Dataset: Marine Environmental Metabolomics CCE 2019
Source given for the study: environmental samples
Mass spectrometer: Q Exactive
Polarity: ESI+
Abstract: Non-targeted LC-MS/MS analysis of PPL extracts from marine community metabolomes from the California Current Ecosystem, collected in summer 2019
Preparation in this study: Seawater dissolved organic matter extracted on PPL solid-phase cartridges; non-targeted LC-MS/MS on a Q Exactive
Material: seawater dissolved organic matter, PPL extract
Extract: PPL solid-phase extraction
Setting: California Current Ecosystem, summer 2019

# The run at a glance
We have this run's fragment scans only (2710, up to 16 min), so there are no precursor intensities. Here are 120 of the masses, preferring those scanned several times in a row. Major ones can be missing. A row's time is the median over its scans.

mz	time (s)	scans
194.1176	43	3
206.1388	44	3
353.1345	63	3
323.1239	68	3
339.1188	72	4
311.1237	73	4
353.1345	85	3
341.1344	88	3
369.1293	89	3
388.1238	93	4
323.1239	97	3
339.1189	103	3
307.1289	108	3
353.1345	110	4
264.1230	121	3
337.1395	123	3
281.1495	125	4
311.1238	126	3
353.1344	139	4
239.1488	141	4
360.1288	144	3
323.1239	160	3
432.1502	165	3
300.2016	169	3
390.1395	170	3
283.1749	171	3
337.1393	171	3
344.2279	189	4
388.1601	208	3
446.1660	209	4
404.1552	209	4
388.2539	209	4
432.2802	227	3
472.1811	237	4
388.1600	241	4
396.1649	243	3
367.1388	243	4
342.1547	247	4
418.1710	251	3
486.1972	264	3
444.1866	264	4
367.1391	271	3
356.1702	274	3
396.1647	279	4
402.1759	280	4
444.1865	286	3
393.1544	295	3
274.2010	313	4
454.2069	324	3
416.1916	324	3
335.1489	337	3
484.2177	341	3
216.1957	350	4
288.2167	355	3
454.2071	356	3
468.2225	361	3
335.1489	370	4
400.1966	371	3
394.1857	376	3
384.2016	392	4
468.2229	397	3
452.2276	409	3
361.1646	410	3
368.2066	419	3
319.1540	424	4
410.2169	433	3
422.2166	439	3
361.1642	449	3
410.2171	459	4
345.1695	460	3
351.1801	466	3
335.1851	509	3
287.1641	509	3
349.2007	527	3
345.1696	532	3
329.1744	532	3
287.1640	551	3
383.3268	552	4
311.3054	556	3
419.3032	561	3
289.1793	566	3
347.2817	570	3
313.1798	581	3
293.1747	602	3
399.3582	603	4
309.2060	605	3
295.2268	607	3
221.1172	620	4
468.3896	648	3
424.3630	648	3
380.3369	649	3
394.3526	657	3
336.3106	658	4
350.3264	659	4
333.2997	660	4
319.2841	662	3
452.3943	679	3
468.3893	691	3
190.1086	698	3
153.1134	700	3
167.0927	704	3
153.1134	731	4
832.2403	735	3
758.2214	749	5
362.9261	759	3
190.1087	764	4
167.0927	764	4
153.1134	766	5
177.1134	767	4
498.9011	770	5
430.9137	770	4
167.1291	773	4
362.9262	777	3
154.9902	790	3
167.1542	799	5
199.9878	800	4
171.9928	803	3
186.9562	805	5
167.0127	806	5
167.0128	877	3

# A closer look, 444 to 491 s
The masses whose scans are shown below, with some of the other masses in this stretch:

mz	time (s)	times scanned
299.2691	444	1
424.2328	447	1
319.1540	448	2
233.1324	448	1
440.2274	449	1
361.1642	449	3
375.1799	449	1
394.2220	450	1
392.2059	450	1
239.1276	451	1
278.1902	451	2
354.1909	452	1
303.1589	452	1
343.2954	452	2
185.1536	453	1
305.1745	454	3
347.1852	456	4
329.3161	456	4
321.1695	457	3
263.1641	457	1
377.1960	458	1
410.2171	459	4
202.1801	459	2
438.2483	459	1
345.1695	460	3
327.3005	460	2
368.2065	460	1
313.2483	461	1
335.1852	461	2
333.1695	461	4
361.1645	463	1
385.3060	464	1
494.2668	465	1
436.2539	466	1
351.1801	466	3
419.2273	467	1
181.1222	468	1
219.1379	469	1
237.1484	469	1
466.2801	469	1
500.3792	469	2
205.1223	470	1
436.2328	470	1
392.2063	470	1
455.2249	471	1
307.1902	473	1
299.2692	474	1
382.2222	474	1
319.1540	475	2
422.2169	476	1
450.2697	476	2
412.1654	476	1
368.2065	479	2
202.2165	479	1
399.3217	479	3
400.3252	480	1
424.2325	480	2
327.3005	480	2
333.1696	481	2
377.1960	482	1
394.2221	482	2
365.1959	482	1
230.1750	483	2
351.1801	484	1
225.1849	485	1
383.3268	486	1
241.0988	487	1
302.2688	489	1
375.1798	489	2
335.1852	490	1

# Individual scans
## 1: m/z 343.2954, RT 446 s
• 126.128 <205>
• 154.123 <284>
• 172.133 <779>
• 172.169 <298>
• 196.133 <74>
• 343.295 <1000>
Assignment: Ion formula C19H39N2O3+; adduct and structure open. Estimated probability 1.00.
Peak assignments: 126.128 C8H16N+; 154.123 C9H16NO+; 172.133 C9H18NO2+; 172.169 C10H22NO+; 343.295 C19H39N2O3+ (precursor)

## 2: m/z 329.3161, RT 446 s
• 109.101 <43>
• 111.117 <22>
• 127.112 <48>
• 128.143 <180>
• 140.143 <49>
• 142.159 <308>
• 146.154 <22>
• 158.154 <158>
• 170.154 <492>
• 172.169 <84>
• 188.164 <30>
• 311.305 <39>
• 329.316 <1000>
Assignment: Ion formula C19H41N2O2+; adduct and structure open. Estimated probability 0.96.
Peak assignments: 109.101 C8H13+; 111.117 C8H15+; 127.112 C8H15O+; 128.143 C8H18N+; 140.143 C9H18N+; 142.159 C9H20N+; 146.154 C8H20NO+; 158.154 C9H20NO+; 170.154 C10H20NO+; 172.169 C10H22NO+; 188.164 C10H22NO2+; 329.316 C19H41N2O2+ (precursor)

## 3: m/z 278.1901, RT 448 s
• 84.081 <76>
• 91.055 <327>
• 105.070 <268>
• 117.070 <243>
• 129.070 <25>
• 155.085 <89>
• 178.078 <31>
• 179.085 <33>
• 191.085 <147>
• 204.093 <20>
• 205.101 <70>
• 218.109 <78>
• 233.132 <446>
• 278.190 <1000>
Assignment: Ion formula C20H24N+; adduct and structure open. Estimated probability 1.00. Likely class: Dibenzocycloheptenes.
Peak assignments: 84.081 C5H10N+; 91.055 C7H7+; 105.070 C8H9+; 117.070 C9H9+; 129.070 C10H9+; 155.085 C12H11+; 179.085 C14H11+; 191.085 C15H11+; 205.101 C16H13+; 218.109 C17H14+•; 233.132 C18H17+; 278.190 C20H24N+ (precursor)

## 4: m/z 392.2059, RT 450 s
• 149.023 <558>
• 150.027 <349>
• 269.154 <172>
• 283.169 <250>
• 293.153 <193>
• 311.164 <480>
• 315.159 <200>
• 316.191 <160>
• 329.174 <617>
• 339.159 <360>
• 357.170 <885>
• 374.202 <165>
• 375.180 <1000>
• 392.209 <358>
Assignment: C21H30NO6+; most likely C21H26O6 as [M+NH4]+. No structure assigned.

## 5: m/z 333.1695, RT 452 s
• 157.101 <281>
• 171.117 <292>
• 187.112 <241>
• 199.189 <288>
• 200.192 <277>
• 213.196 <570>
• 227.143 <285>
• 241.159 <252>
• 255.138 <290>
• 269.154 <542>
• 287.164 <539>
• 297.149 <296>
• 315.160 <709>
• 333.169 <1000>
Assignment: Ion formula C19H25O5+; adduct and structure open. Estimated probability 1.00.
Peak assignments: 157.101 C12H13+; 171.117 C13H15+; 187.112 C13H15O+; 241.159 C17H21O+; 255.138 C17H19O2+; 269.154 C18H21O2+; 287.164 C18H23O3+; 297.149 C19H21O3+; 315.160 C19H23O4+; 333.169 C19H25O5+ (precursor)

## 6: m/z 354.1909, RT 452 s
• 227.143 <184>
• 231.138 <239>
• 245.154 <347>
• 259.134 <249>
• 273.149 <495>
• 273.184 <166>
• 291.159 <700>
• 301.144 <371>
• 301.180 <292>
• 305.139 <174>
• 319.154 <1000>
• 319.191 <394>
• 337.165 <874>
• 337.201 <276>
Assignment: C18H28NO6+; most likely C18H24O6 as [M+NH4]+. No structure assigned. Estimated probability 0.97.
Peak assignments: 227.143 C16H19O+; 245.154 C16H21O2+; 259.134 C16H19O3+; 273.149 C17H21O3+; 301.144 C18H21O4+; 305.139 C17H21O5+; 319.154 C18H23O5+; 337.165 C18H25O6+

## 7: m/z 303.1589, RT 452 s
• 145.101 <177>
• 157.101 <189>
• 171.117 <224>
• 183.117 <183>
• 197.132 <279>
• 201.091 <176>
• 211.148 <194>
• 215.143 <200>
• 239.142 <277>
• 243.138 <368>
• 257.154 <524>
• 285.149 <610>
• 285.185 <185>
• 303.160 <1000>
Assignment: Ion formula C18H23O4+; adduct and structure open. Estimated probability 1.00.
Peak assignments: 145.101 C11H13+; 157.101 C12H13+; 171.117 C13H15+; 183.117 C14H15+; 197.132 C15H17+; 211.148 C16H19+; 215.143 C15H19O+; 257.154 C17H21O2+; 285.149 C18H21O3+; 303.160 C18H23O4+ (precursor)

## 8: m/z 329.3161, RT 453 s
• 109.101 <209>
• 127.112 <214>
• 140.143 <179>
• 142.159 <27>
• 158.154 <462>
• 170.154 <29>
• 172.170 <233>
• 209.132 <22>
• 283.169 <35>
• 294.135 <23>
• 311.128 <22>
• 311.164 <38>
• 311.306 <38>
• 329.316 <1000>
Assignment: Ion formula C19H41N2O2+; adduct and structure open. Estimated probability 0.99.
Peak assignments: 109.101 C8H13+; 127.112 C8H15O+; 140.143 C9H18N+; 142.159 C9H20N+; 158.154 C9H20NO+; 170.154 C10H20NO+; 172.170 C10H22NO+; 311.306 C19H39N2O+; 329.316 C19H41N2O2+ (precursor)

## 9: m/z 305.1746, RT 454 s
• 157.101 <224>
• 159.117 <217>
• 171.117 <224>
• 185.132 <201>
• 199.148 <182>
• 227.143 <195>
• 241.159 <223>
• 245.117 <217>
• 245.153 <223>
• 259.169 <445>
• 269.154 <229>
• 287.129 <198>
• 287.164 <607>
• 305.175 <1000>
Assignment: Ion formula C18H25O4+; adduct and structure open. Estimated probability 1.00.
Peak assignments: 157.101 C12H13+; 159.117 C12H15+; 171.117 C13H15+; 185.132 C14H17+; 199.148 C15H19+; 227.143 C16H19O+; 241.159 C17H21O+; 259.169 C17H23O2+; 269.154 C18H21O2+; 287.164 C18H23O3+; 305.175 C18H25O4+ (precursor)

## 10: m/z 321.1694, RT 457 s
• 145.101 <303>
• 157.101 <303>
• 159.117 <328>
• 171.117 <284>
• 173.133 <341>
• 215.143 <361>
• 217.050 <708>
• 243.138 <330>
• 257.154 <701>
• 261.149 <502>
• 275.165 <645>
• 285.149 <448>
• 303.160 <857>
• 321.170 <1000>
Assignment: Ion formula C18H25O5+; adduct and structure open. Estimated probability 1.00.
Peak assignments: 145.101 C11H13+; 157.101 C12H13+; 159.117 C12H15+; 171.117 C13H15+; 173.133 C13H17+; 215.143 C15H19O+; 243.138 C16H19O2+; 257.154 C17H21O2+; 261.149 C16H21O3+; 275.165 C17H23O3+; 285.149 C18H21O3+; 303.160 C18H23O4+; 321.170 C18H25O5+ (precursor)

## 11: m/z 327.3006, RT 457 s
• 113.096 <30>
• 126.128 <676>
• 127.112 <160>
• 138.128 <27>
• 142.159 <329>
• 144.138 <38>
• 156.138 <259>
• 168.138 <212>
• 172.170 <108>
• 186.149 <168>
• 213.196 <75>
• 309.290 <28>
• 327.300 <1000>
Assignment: Ion formula C19H39N2O2+; adduct and structure open. Estimated probability 0.97.
Peak assignments: 113.096 C7H13O+; 126.128 C8H16N+; 127.112 C8H15O+; 138.128 C9H16N+; 142.159 C9H20N+; 144.138 C8H18NO+; 156.138 C9H18NO+; 168.138 C10H18NO+; 172.170 C10H22NO+; 186.149 C10H20NO2+; 213.196 C12H25N2O+; 309.290 C19H37N2O+; 327.300 C19H39N2O2+ (precursor)

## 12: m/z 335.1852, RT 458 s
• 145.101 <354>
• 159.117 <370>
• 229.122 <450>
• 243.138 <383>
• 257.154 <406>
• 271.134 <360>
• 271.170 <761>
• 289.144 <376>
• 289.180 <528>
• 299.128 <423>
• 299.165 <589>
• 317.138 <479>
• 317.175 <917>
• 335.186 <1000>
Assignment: Ion formula C19H27O5+; adduct and structure open. Estimated probability 1.00.
Peak assignments: 145.101 C11H13+; 159.117 C12H15+; 229.122 C15H17O2+; 257.154 C17H21O2+; 271.134 C17H19O3+; 271.170 C18H23O2+; 289.144 C17H21O4+; 289.180 C18H25O3+; 299.165 C19H23O3+; 317.175 C19H25O4+; 335.186 C19H27O5+ (precursor)

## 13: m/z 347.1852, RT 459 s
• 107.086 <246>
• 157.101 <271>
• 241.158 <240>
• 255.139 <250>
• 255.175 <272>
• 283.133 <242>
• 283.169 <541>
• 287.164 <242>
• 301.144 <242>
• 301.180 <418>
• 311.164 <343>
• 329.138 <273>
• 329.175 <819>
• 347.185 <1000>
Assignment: Ion formula C20H27O5+; adduct and structure open. Estimated probability 1.00.
Peak assignments: 107.086 C8H11+; 157.101 C12H13+; 255.139 C17H19O2+; 255.175 C18H23O+; 283.133 C18H19O3+; 283.169 C19H23O2+; 287.164 C18H23O3+; 301.144 C18H21O4+; 301.180 C19H25O3+; 311.164 C20H23O3+; 329.175 C20H25O4+; 347.185 C20H27O5+ (precursor)

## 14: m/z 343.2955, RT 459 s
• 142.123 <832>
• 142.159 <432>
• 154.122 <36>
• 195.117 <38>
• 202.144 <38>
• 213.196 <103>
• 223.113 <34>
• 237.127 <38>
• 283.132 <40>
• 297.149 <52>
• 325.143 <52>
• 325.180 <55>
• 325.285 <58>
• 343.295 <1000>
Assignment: Ion formula C19H39N2O3+; adduct and structure open. Estimated probability 0.94.
Peak assignments: 142.123 C8H16NO+; 142.159 C9H20N+; 154.122 C9H16NO+; 202.144 C10H20NO3+; 213.196 C12H25N2O+; 325.285 C19H37N2O2+; 343.295 C19H39N2O3+ (precursor)

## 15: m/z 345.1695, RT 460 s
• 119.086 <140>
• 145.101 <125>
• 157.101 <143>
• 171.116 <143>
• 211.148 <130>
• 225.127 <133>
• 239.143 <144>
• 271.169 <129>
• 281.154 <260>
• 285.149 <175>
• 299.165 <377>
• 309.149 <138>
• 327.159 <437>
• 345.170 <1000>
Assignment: Ion formula C20H25O5+; adduct and structure open. Estimated probability 1.00.
Peak assignments: 119.086 C9H11+; 145.101 C11H13+; 157.101 C12H13+; 211.148 C16H19+; 239.143 C17H19O+; 271.169 C18H23O2+; 281.154 C19H21O2+; 285.149 C18H21O3+; 299.165 C19H23O3+; 309.149 C20H21O3+; 327.159 C20H23O4+; 345.170 C20H25O5+ (precursor)

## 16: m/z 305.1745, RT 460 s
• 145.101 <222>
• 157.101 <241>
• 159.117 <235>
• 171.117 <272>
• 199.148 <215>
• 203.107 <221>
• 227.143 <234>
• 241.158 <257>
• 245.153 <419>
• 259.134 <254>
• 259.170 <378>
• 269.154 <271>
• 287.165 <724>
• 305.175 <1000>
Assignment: Ion formula C18H25O4+; adduct and structure open. Estimated probability 1.00.
Peak assignments: 145.101 C11H13+; 157.101 C12H13+; 159.117 C12H15+; 171.117 C13H15+; 199.148 C15H19+; 203.107 C13H15O2+; 259.134 C16H19O3+; 259.170 C17H23O2+; 269.154 C18H21O2+; 287.165 C18H23O3+; 305.175 C18H25O4+ (precursor)

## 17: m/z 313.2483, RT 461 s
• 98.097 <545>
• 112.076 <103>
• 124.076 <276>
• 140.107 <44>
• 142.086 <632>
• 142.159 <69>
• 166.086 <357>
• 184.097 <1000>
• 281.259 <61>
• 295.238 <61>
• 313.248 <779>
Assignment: Ion C17H33N2O3+; neutral C17H32N2O3, RDBE 3; structure open.
Peak assignments: 98.097 C6H12N+; 112.076 C6H10NO+; 124.076 C7H10NO+; 140.107 C8H14NO+; 142.086 C7H12NO2+; 142.159 C9H20N+; 166.086 C9H12NO2+; 184.097 C9H14NO3+; 295.238 C17H31N2O2+; 313.248 C17H33N2O3+ (precursor)

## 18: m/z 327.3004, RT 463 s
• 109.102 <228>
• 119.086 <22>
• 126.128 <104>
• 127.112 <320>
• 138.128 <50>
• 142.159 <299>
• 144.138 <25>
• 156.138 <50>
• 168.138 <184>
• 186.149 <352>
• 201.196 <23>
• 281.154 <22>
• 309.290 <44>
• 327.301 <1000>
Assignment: C19H39N2O2+; most likely C19H38N2O2 as [M+H]+. No structure assigned. Estimated probability 0.75. Likely class: Carboxylic acids and derivatives.
Peak assignments: 109.102 C8H13+; 119.086 C9H11+; 126.128 C8H16N+; 127.112 C8H15O+; 138.128 C9H16N+; 142.159 C9H20N+; 144.138 C8H18NO+; 156.138 C9H18NO+; 168.138 C10H18NO+; 186.149 C10H20NO2+; 201.196 C11H25N2O+; 309.290 C19H37N2O+; 327.301 C19H39N2O2+ (precursor)

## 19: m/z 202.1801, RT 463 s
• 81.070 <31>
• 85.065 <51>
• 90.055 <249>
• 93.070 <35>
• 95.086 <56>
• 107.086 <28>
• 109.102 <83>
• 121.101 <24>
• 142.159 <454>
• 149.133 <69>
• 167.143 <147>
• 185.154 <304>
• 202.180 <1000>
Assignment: Ion formula C11H24NO2+; adduct and structure open. Estimated probability 1.00.
Peak assignments: 81.070 C6H9+; 85.065 C5H9O+; 90.055 C3H8NO2+; 93.070 C7H9+; 95.086 C7H11+; 107.086 C8H11+; 109.102 C8H13+; 121.101 C9H13+; 142.159 C9H20N+; 149.133 C11H17+; 167.143 C11H19O+; 185.154 C11H21O2+; 202.180 C11H24NO2+ (precursor)

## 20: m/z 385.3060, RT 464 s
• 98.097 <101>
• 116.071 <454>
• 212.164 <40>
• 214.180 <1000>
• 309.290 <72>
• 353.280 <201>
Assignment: Best ion formula, uncertain: C21H41N2O4+. Estimated probability 0.79.
Peak assignments: 98.097 C6H12N+; 116.071 C5H10NO2+; 212.164 C12H22NO2+; 214.180 C12H24NO2+

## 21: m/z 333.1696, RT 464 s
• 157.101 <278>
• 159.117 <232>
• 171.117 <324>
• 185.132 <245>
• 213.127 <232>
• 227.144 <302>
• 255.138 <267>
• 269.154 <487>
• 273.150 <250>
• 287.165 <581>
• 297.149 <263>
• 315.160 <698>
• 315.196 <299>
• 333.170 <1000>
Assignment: Ion formula C19H25O5+; adduct and structure open. Estimated probability 1.00.
Peak assignments: 157.101 C12H13+; 159.117 C12H15+; 171.117 C13H15+; 185.132 C14H17+; 213.127 C15H17O+; 227.144 C16H19O+; 255.138 C17H19O2+; 269.154 C18H21O2+; 273.150 C17H21O3+; 287.165 C18H23O3+; 297.149 C19H21O3+; 315.160 C19H23O4+; 333.170 C19H25O5+ (precursor)

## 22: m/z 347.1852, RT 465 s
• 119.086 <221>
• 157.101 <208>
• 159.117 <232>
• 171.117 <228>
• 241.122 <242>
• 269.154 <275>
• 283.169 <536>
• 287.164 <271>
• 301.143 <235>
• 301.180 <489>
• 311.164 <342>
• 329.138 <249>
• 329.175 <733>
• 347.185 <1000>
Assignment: Ion formula C20H27O5+; adduct and structure open. Estimated probability 1.00.
Peak assignments: 119.086 C9H11+; 157.101 C12H13+; 159.117 C12H15+; 171.117 C13H15+; 269.154 C18H21O2+; 287.164 C18H23O3+; 301.180 C19H25O3+; 329.175 C20H25O4+; 347.185 C20H27O5+ (precursor)

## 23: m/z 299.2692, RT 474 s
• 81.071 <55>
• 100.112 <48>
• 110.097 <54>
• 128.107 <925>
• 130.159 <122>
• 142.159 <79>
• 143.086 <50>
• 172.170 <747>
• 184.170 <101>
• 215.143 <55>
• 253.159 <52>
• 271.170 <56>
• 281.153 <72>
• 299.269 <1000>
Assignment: C17H35N2O2+; most likely C17H34N2O2 as [M+H]+. No structure assigned. Estimated probability 0.96.
Peak assignments: 81.071 C6H9+; 100.112 C6H14N+; 110.097 C7H12N+; 128.107 C7H14NO+; 130.159 C8H20N+; 142.159 C9H20N+; 143.086 C11H11+; 172.170 C10H22NO+; 184.170 C11H22NO+; 299.269 C17H35N2O2+ (precursor)

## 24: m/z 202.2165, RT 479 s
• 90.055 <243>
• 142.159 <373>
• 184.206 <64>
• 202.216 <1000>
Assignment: C12H28NO+; most likely C12H27NO as [M+H]+. No structure assigned. Estimated probability 1.00.
Peak assignments: 142.159 C9H20N+; 184.206 C12H26N+; 202.216 C12H28NO+ (precursor)

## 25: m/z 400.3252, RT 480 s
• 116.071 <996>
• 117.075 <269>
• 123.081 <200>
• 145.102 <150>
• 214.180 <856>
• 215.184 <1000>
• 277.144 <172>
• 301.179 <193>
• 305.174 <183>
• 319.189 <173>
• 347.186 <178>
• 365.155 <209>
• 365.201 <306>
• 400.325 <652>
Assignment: By mass alone: 145.102 C11H13+, 123.081 C8H11O+, 116.071 C5H10NO2+. Tentative formulas, best first: C23H46NO2S+ 0.21. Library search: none.

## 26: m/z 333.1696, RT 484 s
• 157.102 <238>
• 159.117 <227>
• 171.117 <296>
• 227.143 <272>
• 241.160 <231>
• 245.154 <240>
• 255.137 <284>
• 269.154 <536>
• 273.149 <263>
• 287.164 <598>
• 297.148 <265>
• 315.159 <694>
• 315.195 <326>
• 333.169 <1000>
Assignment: Ion formula C19H25O5+; adduct and structure open. Estimated probability 1.00.
Peak assignments: 157.102 C12H13+; 159.117 C12H15+; 171.117 C13H15+; 241.160 C17H21O+; 245.154 C16H21O2+; 269.154 C18H21O2+; 273.149 C17H21O3+; 287.164 C18H23O3+; 315.159 C19H23O4+; 333.169 C19H25O5+ (precursor)

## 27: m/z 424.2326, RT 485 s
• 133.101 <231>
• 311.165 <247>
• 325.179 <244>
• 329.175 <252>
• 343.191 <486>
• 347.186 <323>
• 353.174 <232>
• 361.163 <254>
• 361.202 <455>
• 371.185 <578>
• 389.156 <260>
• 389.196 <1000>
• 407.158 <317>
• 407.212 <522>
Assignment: C22H34NO7+; most likely C22H30O7 as [M+NH4]+. No structure assigned. Estimated probability 0.92.
Peak assignments: 133.101 C10H13+; 311.165 C20H23O3+; 343.191 C21H27O4+; 347.186 C20H27O5+; 361.202 C21H29O5+; 389.196 C22H29O6+

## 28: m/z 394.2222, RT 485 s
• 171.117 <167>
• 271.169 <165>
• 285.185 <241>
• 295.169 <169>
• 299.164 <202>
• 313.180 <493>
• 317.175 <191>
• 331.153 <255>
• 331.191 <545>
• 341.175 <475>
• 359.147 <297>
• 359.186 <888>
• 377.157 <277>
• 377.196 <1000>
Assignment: C21H32NO6+; most likely C21H28O6 as [M+NH4]+. No structure assigned. Estimated probability 0.97.
Peak assignments: 171.117 C13H15+; 271.169 C18H23O2+; 285.185 C19H25O2+; 295.169 C20H23O2+; 299.164 C19H23O3+; 313.180 C20H25O3+; 317.175 C19H25O4+; 331.191 C20H27O4+; 341.175 C21H25O4+; 359.186 C21H27O5+; 377.196 C21H29O6+

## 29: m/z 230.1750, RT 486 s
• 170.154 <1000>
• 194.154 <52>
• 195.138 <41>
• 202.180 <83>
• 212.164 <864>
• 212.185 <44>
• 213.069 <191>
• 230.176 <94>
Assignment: C12H24NO3+; most likely C12H23NO3 as [M+H]+. No structure assigned. Estimated probability 0.91.
Peak assignments: 170.154 C10H20NO+; 194.154 C12H20NO+; 195.138 C12H19O2+; 202.180 C11H24NO2+; 212.164 C12H22NO2+; 230.176 C12H24NO3+ (precursor)

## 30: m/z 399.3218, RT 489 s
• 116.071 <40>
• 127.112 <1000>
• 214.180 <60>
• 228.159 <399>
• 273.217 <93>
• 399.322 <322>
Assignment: Best ion formula, uncertain: C22H43N2O4+. Estimated probability 0.69.
Peak assignments: 116.071 C5H10NO2+; 127.112 C8H15O+; 214.180 C12H24NO2+; 228.159 C12H22NO3+; 273.217 C14H29N2O3+; 399.322 C22H43N2O4+ (precursor)

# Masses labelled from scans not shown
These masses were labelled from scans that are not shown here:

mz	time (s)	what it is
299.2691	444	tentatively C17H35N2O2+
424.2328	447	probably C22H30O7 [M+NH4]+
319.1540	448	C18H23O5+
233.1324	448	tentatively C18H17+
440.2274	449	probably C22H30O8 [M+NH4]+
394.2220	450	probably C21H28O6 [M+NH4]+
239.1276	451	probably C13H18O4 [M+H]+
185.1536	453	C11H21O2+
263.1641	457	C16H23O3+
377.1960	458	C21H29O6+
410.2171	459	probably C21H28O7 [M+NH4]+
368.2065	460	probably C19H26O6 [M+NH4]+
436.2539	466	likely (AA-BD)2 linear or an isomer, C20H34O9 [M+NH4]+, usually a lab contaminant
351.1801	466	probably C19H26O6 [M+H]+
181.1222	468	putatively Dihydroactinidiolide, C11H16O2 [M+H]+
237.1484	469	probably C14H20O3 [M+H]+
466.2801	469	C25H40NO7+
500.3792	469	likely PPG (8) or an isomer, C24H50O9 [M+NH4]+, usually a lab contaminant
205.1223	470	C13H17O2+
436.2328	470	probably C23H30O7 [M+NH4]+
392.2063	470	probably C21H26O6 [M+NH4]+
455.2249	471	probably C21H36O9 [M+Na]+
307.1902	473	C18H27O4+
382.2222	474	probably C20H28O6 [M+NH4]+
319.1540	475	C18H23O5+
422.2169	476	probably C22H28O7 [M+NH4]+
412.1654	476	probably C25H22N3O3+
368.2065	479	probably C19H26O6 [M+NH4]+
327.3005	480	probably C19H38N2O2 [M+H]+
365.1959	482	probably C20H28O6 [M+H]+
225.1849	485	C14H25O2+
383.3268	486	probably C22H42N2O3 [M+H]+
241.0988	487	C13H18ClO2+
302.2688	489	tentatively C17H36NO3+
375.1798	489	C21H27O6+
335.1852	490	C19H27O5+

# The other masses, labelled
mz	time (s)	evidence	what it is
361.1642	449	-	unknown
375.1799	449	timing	probably [M+H]+ of the molecule that gives 392.2059 (C21H26O6)
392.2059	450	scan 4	probably C21H26O6 [M+NH4]+
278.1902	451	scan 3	C20H24N+
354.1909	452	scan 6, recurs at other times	probably C18H24O6 [M+NH4]+ (perhaps background, or a peak's tail)
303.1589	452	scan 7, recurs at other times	C18H23O4+ (perhaps background, or a peak's tail)
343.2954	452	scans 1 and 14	C19H39N2O3+
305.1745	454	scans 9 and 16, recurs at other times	C18H25O4+ (perhaps background, or a peak's tail)
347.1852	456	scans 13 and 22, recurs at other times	C20H27O5+ (perhaps background, or a peak's tail)
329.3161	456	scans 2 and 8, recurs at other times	C19H41N2O2+ (perhaps background, or a peak's tail)
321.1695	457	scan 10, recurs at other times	C18H25O5+ (perhaps background, or a peak's tail)
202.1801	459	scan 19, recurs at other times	C11H24NO2+ (perhaps background, or a peak's tail)
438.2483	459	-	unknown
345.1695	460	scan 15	C20H25O5+
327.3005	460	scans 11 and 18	probably C19H38N2O2 [M+H]+
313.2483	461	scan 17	C17H33N2O3+
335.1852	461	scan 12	C19H27O5+
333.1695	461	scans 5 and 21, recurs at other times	C19H25O5+ (perhaps background, or a peak's tail)
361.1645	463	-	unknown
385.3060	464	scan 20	tentatively C21H41N2O4+
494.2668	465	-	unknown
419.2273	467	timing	probably [M+H]+ of the molecule that gives 436.2539 (likely (AA-BD)2 linear or an isomer), usually a lab contaminant
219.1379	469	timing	probably [M+H-H2O]+ of the molecule that gives 237.1484 (C14H20O3)
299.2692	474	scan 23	probably C17H34N2O2 [M+H]+
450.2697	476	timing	probably [M+NH4]+ of the molecule that gives 455.2249 (C21H36O9)
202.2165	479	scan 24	probably C12H27NO [M+H]+
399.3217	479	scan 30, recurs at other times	tentatively C22H43N2O4+ (perhaps background, or a peak's tail)
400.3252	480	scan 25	unknown
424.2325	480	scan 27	probably C22H30O7 [M+NH4]+
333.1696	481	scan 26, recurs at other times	C19H25O5+ (perhaps background, or a peak's tail)
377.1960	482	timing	probably [M+H]+ of the molecule that gives 394.2221 (C21H28O6)
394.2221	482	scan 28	probably C21H28O6 [M+NH4]+
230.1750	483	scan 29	probably C12H23NO3 [M+H]+
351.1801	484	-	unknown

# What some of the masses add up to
- At 450 s, 2 masses probably come from one molecule, C21H26O6: 392.2059 [M+NH4]+ and 375.1799 [M+H]+.
- At 466 s, 2 masses probably come from one molecule, likely (AA-BD)2 linear or an isomer (C20H34O9), usually a lab contaminant: 436.2539 [M+NH4]+ and 419.2273 [M+H]+.
- At 469 s, 2 masses probably come from one molecule, C14H20O3: 237.1484 [M+H]+ and 219.1379 [M+H-H2O]+.
- At 471 s, 2 masses probably come from one molecule, C21H36O9: 455.2249 [M+Na]+ and 450.2697 [M+NH4]+.
- At 482 s, 2 masses probably come from one molecule, C21H28O6: 394.2221 [M+NH4]+ and 377.1960 [M+H]+.